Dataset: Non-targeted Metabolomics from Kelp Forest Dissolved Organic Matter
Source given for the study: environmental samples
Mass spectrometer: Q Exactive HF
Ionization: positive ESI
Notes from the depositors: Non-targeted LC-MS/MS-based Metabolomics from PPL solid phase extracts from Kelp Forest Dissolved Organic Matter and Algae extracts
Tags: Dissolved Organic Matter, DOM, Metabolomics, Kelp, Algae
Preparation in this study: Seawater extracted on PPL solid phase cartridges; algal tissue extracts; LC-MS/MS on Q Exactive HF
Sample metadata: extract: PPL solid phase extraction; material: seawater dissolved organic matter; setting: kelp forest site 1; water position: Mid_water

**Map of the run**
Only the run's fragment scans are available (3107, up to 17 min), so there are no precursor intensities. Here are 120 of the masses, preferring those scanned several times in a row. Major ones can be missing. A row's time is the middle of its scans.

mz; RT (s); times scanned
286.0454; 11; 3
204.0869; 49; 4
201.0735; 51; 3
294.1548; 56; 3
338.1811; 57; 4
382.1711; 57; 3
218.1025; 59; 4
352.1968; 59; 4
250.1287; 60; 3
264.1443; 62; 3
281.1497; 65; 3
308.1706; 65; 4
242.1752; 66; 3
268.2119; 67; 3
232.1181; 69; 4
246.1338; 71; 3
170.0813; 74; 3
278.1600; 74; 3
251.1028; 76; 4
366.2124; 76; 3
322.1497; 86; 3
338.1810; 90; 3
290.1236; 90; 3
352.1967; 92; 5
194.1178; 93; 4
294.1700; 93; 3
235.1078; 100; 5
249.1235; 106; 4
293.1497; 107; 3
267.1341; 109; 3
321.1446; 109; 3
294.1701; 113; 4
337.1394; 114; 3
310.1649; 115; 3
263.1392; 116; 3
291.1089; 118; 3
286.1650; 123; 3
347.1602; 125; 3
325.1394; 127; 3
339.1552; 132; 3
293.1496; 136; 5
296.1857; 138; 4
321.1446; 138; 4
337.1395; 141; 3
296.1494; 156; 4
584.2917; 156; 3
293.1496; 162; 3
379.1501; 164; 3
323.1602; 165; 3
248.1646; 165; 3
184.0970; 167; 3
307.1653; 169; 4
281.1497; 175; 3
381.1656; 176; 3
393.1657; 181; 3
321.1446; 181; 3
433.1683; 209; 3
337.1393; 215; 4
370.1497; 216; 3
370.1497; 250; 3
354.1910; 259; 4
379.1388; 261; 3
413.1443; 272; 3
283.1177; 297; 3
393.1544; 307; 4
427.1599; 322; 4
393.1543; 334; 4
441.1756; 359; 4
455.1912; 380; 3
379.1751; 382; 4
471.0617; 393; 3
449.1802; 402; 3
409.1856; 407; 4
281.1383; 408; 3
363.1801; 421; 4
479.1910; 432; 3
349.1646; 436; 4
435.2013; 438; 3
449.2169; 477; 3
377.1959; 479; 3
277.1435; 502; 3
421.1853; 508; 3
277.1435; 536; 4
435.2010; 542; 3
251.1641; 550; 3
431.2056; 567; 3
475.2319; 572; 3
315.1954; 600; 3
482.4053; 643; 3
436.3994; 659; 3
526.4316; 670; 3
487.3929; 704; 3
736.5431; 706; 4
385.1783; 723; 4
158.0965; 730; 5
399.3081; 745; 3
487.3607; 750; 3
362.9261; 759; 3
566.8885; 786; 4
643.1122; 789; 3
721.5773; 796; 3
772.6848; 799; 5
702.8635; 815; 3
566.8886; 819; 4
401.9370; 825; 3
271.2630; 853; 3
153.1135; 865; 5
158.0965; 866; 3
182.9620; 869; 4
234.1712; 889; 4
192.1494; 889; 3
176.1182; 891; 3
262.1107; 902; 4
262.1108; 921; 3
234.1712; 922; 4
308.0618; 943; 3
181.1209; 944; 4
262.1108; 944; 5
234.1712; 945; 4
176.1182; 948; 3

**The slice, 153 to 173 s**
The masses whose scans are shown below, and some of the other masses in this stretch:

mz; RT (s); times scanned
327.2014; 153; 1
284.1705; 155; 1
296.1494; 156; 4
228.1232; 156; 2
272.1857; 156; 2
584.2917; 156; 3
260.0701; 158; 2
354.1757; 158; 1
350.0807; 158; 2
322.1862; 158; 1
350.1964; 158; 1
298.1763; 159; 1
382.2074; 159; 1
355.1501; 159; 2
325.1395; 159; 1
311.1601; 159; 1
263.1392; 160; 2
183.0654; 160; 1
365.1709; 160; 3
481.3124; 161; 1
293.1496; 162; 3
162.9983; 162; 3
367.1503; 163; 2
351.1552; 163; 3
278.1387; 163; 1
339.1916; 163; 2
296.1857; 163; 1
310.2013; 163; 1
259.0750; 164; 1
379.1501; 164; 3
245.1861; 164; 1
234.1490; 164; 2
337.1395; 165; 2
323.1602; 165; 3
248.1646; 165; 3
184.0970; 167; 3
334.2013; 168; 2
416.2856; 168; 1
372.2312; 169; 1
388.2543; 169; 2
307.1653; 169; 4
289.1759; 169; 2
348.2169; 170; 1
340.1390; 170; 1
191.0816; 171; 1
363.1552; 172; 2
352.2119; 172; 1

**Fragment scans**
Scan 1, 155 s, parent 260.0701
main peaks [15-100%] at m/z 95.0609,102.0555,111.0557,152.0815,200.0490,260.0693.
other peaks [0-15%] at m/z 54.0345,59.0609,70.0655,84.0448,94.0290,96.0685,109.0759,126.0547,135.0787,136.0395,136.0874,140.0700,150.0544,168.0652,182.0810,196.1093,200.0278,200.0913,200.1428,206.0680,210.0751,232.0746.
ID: Likely formula C9H13N3O4S ([M+H]+, ion C9H14N3O4S+). Likely class: Carboxylic acids and derivatives.
Annotated peaks: 54.0345 C3H4N+; 59.0609 C2H7N2+; 84.0448 C4H6NO+; 94.0290 C5H4NO+; 95.0609 C5H7N2+; 102.0555 C4H8NO2+; 109.0759 C6H9N2+; 111.0557 C5H7N2O+; 126.0547 C6H8NO2+; 136.0395 C7H6NO2+; 136.0874 C7H10N3+; 152.0815 C7H10N3O+; 196.1093 C9H14N3O2+; 200.0490 C7H10N3O2S+; 200.0913 C9H14NO4+; 260.0693 precursor

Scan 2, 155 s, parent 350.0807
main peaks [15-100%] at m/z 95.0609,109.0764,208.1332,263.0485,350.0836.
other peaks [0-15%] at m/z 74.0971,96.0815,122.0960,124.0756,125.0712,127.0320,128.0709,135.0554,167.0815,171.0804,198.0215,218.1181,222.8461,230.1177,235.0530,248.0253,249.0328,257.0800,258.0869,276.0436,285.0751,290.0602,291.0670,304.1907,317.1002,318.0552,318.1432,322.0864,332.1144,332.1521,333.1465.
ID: Losses from the precursor: C2H4O2 to 290.0602. Low-mass fragments fit 167.0815 C8H11N2O2+, 125.0712 C6H9N2O+, 109.0764 C6H9N2+, 95.0609 C5H7N2+.

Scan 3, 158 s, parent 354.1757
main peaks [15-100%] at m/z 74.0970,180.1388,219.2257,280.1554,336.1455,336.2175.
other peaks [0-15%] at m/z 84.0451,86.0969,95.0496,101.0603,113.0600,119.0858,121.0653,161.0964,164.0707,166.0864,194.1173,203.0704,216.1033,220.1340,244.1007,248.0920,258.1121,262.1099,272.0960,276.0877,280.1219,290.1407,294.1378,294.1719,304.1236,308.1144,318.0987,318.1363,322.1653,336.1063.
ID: Candidate ion formulas, none certain: C14H28NO9+ 0.23. Low-mass fragments fit 121.0653 C8H9O+, 119.0858 C9H11+, 113.0600 C6H9O2+, 101.0603 C5H9O2+, 95.0496 C6H7O+, 86.0969 C5H12N+, 74.0970 C4H12N+.

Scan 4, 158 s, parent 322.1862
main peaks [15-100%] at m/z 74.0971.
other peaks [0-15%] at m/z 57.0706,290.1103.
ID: Ion formula probably C14H28NO7+. Another ion of the same compound would help confirm this.
Annotated peaks: 57.0706 C4H9+; 74.0971 C4H12N+

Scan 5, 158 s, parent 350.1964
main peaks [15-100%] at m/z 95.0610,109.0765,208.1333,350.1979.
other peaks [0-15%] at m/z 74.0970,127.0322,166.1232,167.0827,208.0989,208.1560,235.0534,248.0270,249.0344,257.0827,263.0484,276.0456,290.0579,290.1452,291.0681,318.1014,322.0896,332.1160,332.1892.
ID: Ion formula probably C19H28NO5+.
Annotated peaks: 74.0970 C4H12N+; 166.1232 C10H16NO+; 208.1333 C12H18NO2+; 350.1979 precursor

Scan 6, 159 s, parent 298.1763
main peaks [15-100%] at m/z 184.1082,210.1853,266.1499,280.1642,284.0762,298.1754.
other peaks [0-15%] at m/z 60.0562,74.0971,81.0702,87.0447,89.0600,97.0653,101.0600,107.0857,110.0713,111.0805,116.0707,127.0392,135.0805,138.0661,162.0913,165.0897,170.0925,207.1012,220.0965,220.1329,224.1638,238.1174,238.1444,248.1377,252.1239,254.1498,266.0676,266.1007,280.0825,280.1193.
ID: Ion formula probably C14H24N3O4+.
Annotated peaks: 74.0971 C4H12N+; 81.0702 C6H9+; 87.0447 C4H7O2+; 97.0653 C6H9O+; 101.0600 C5H9O2+; 107.0857 C8H11+; 110.0713 C5H8N3+; 111.0805 C7H11O+; 116.0707 C5H10NO2+; 127.0392 C6H7O3+; 135.0805 C9H11O+; 138.0661 C6H8N3O+; 162.0913 C10H12NO+; 165.0897 C8H11N3O+•; 170.0925 C7H12N3O2+; 184.1082 C8H14N3O2+; 207.1012 C12H15O3+; 210.1853 C13H24NO+; 220.0965 C12H14NO3+; 220.1329 C13H18NO2+; 238.1444 C13H20NO3+; 252.1239 C13H18NO4+; 254.1498 C12H20N3O3+; 266.1499 C13H20N3O3+; 298.1754 precursor

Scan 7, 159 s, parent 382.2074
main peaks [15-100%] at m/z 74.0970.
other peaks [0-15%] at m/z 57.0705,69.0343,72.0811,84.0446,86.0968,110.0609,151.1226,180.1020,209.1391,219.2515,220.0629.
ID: Candidate ion formulas, none certain: C16H32NO9+ 0.63. Under C16H32NO9+: fragment formulas: 209.1391 C9H21O5+, 57.0705 C4H9+.

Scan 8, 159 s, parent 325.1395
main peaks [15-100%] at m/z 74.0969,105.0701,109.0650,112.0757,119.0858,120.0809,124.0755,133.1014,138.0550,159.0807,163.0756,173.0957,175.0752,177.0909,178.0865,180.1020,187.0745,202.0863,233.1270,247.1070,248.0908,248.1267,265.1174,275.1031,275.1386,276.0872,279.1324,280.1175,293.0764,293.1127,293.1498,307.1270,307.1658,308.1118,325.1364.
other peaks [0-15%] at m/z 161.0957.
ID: Losses from the precursor: CH4O to 293.1127, CH3NO to 280.1175. Low-mass fragments fit 138.0550 C7H8NO2+, 133.1014 C10H13+, 124.0755 C7H10NO+, 120.0809 C8H10N+, 119.0858 C9H11+, 112.0757 C6H10NO+, 109.0650 C7H9O+, 105.0701 C8H9+, 74.0969 C4H12N+. Possible markers: 120.0809 (phenylalanine immonium).

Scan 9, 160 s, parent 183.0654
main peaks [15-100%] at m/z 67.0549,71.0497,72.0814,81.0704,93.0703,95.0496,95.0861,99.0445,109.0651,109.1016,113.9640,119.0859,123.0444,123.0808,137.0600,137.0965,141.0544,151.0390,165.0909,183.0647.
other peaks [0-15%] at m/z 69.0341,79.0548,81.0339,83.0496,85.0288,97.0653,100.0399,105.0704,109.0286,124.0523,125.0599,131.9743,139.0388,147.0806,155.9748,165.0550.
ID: Ion formula C9H11O4+; adduct and structure open.
Annotated peaks: 67.0549 C5H7+; 69.0341 C4H5O+; 71.0497 C4H7O+; 79.0548 C6H7+; 81.0339 C5H5O+; 81.0704 C6H9+; 83.0496 C5H7O+; 85.0288 C4H5O2+; 93.0703 C7H9+; 95.0496 C6H7O+; 95.0861 C7H11+; 97.0653 C6H9O+; 99.0445 C5H7O2+; 105.0704 C8H9+; 109.0286 C6H5O2+; 109.0651 C7H9O+; 123.0444 C7H7O2+; 124.0523 C7H8O2+•; 125.0599 C7H9O2+; 137.0600 C8H9O2+; 139.0388 C7H7O3+; 141.0544 C7H9O3+; 151.0390 C8H7O3+; 165.0550 C9H9O3+; 183.0647 precursor

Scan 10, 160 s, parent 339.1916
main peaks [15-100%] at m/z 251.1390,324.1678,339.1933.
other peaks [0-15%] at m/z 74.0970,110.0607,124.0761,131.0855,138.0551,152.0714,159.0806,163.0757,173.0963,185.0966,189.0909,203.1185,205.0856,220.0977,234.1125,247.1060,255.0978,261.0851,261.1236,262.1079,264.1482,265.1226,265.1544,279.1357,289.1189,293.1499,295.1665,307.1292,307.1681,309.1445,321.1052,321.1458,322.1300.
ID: Ion formula probably C17H27N2O5+.
Annotated peaks: 124.0761 C7H10NO+; 152.0714 C8H10NO2+; 173.0963 C12H13O+; 203.1185 C12H15N2O+; 220.0977 C12H14NO3+; 234.1125 C13H16NO3+; 251.1390 C13H19N2O3+; 255.0978 C11H15N2O5+; 261.1236 C14H17N2O3+; 265.1544 C14H21N2O3+; 293.1499 C15H21N2O4+; 295.1665 C15H23N2O4+; 309.1445 C15H21N2O5+; 324.1678 C16H24N2O5+•; 339.1933 precursor

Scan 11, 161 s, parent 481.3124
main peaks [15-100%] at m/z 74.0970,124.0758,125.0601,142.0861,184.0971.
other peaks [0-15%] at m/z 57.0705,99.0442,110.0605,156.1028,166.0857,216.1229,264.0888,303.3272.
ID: Candidate ion formulas, none certain: C22H45N2O9+ 0.48. Low-mass fragments fit 142.0861 C7H12NO2+, 125.0601 C7H9O2+, 124.0758 C7H10NO+, 110.0605 C6H8NO+, 74.0970 C4H12N+.

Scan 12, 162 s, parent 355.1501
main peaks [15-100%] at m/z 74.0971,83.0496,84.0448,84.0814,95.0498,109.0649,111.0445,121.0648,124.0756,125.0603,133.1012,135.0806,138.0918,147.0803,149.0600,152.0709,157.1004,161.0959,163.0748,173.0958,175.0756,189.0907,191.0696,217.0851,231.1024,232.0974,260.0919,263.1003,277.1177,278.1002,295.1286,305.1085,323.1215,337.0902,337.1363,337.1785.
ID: Ion formula probably C16H23N2O7+.
Annotated peaks: 74.0971 C4H12N+; 83.0496 C5H7O+; 84.0448 C4H6NO+; 84.0814 C5H10N+; 95.0498 C6H7O+; 109.0649 C7H9O+; 111.0445 C6H7O2+; 121.0648 C8H9O+; 124.0756 C7H10NO+; 125.0603 C7H9O2+; 133.1012 C10H13+; 135.0806 C9H11O+; 138.0918 C8H12NO+; 147.0803 C10H11O+; 149.0600 C9H9O2+; 152.0709 C8H10NO2+; 161.0959 C11H13O+; 163.0748 C10H11O2+; 173.0958 C12H13O+; 175.0756 C11H11O2+; 189.0907 C12H13O2+; 191.0696 C11H11O3+; 231.1024 C14H15O3+; 232.0974 C13H14NO3+; 260.0919 C14H14NO4+; 295.1286 C14H19N2O5+

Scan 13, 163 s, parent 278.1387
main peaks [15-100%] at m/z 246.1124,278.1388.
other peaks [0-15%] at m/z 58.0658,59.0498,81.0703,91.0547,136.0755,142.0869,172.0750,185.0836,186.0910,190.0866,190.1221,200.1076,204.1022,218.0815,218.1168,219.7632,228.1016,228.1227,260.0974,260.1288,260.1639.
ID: Ion formula C15H20NO4+; adduct and structure open.
Annotated peaks: 59.0498 C3H7O+; 136.0755 C8H10NO+; 142.0869 C7H12NO2+; 172.0750 C11H10NO+; 186.0910 C12H12NO+; 190.1221 C12H16NO+; 200.1076 C13H14NO+; 204.1022 C12H14NO2+; 218.0815 C12H12NO3+; 228.1016 C14H14NO2+; 246.1124 C14H16NO3+; 260.1288 C15H18NO3+; 278.1388 precursor

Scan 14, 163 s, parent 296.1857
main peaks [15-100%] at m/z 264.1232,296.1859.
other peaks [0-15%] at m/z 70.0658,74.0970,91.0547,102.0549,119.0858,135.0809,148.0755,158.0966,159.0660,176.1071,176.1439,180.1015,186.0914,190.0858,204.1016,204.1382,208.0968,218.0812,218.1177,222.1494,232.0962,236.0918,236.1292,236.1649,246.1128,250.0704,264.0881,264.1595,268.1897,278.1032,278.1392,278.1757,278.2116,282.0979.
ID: Ion formula probably C16H26NO4+.

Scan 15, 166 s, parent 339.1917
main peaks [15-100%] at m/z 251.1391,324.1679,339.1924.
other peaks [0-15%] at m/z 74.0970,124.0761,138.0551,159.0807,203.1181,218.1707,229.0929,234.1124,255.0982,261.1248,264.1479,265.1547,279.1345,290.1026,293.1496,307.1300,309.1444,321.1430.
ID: Ion formula probably C17H27N2O5+. A better scan would help confirm this.
Annotated peaks: 138.0551 C7H8NO2+; 234.1124 C13H16NO3+; 251.1391 C13H19N2O3+; 265.1547 C14H21N2O3+; 293.1496 C15H21N2O4+; 309.1444 C15H21N2O5+; 324.1679 C16H24N2O5+•; 339.1924 precursor

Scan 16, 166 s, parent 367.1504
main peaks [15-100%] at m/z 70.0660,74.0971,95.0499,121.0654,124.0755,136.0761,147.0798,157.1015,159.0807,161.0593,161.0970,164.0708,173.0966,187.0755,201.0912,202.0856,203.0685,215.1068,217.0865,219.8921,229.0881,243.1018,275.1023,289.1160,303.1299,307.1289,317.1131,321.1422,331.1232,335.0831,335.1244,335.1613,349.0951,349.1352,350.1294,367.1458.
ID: Ion formula probably C17H23N2O7+.
Annotated peaks: 70.0660 C4H8N+; 74.0971 C4H12N+; 95.0499 C6H7O+; 121.0654 C8H9O+; 124.0755 C7H10NO+; 136.0761 C8H10NO+; 147.0798 C10H11O+; 157.1015 C12H13+; 159.0807 C11H11O+; 161.0593 C10H9O2+; 161.0970 C11H13O+; 164.0708 C9H10NO2+; 173.0966 C12H13O+; 187.0755 C12H11O2+; 201.0912 C13H13O2+; 202.0856 C12H12NO2+; 215.1068 C14H15O2+; 217.0865 C13H13O3+; 243.1018 C15H15O3+; 275.1023 C14H15N2O4+; 289.1160 C12H19NO7+•; 307.1289 C15H19N2O5+; 317.1131 C16H17N2O5+; 335.1244 C16H19N2O6+

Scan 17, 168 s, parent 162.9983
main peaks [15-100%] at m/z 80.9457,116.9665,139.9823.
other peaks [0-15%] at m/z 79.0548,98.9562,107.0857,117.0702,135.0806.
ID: Reads as inorganic or metal-containing ion. A better scan would help confirm this.

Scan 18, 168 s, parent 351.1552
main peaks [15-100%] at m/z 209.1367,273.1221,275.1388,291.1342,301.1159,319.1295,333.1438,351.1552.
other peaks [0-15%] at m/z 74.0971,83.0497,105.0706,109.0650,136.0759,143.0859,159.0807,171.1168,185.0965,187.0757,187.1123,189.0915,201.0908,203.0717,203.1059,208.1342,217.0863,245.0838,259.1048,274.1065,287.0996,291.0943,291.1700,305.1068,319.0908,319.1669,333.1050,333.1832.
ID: Ion formula probably C17H23N2O6+. A better scan would help confirm this.
Annotated peaks: 74.0971 C4H12N+; 83.0497 C5H7O+; 105.0706 C8H9+; 109.0650 C7H9O+; 136.0759 C8H10NO+; 143.0859 C11H11+; 159.0807 C11H11O+; 171.1168 C13H15+; 185.0965 C13H13O+; 187.0757 C12H11O2+; 187.1123 C13H15O+; 189.0915 C12H13O2+; 201.0908 C13H13O2+; 208.1342 C12H18NO2+; 217.0863 C13H13O3+; 259.1048 C11H17NO6+•; 273.1221 C12H19NO6+•; 275.1388 C15H19N2O3+; 291.1342 C15H19N2O4+; 319.1295 C16H19N2O5+; 351.1552 precursor

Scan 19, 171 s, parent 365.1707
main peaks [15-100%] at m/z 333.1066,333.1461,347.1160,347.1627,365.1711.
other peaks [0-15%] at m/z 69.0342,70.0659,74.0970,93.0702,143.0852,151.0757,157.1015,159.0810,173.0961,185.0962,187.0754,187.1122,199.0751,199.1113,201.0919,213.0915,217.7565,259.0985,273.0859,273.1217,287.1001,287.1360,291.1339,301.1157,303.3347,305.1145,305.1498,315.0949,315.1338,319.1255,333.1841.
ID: Likely formula C18H24N2O6 ([M+H]+, ion C18H25N2O6+). A better scan would help confirm this.
Annotated peaks: 69.0342 C4H5O+; 70.0659 C4H8N+; 74.0970 C4H12N+; 93.0702 C7H9+; 143.0852 C11H11+; 151.0757 C9H11O2+; 157.1015 C12H13+; 159.0810 C11H11O+; 173.0961 C12H13O+; 185.0962 C13H13O+; 187.0754 C12H11O2+; 187.1122 C13H15O+; 199.0751 C13H11O2+; 199.1113 C14H15O+; 201.0919 C13H13O2+; 213.0915 C14H13O2+; 273.1217 C12H19NO6+•; 287.1360 C13H21NO6+•; 291.1339 C15H19N2O4+; 305.1145 C15H17N2O5+; 305.1498 C16H21N2O4+; 315.1338 C17H19N2O4+; 333.1461 C17H21N2O5+; 365.1711 precursor

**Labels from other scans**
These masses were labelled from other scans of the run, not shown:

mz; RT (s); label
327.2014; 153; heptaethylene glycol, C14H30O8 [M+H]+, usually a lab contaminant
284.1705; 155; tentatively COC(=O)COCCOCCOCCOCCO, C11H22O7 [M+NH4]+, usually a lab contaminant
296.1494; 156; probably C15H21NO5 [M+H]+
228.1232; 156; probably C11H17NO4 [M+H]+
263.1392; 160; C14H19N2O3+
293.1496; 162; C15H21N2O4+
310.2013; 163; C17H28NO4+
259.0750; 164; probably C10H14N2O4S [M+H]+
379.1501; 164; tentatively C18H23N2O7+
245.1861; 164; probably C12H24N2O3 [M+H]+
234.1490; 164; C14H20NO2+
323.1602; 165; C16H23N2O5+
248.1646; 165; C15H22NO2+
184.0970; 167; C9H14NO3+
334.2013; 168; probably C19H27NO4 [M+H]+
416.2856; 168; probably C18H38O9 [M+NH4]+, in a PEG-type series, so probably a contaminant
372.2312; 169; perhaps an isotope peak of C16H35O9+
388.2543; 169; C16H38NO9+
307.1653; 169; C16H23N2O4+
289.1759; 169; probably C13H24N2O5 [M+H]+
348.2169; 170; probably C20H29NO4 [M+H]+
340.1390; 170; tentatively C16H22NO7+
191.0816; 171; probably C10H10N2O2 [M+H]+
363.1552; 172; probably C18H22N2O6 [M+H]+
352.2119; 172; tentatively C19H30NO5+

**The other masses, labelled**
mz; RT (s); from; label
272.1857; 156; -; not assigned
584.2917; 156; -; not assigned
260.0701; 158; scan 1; probably C9H13N3O4S [M+H]+
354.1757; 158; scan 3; not assigned
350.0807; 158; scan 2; not assigned
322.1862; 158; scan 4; tentatively C14H28NO7+
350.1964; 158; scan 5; tentatively C19H28NO5+
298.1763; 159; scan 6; tentatively C14H24N3O4+
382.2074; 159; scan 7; not assigned
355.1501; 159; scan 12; tentatively C16H23N2O7+
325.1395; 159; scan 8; not assigned
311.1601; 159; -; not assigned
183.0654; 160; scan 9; C9H11O4+
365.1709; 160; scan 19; probably C18H24N2O6 [M+H]+
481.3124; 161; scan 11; not assigned
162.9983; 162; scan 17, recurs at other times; probably an inorganic or metal-containing ion (perhaps background, or a peak's tail)
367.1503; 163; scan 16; tentatively C17H23N2O7+
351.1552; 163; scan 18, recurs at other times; tentatively C17H23N2O6+ (perhaps background, or a peak's tail)
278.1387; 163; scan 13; C15H20NO4+
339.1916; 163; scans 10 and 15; tentatively C17H27N2O5+
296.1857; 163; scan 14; tentatively C16H26NO4+
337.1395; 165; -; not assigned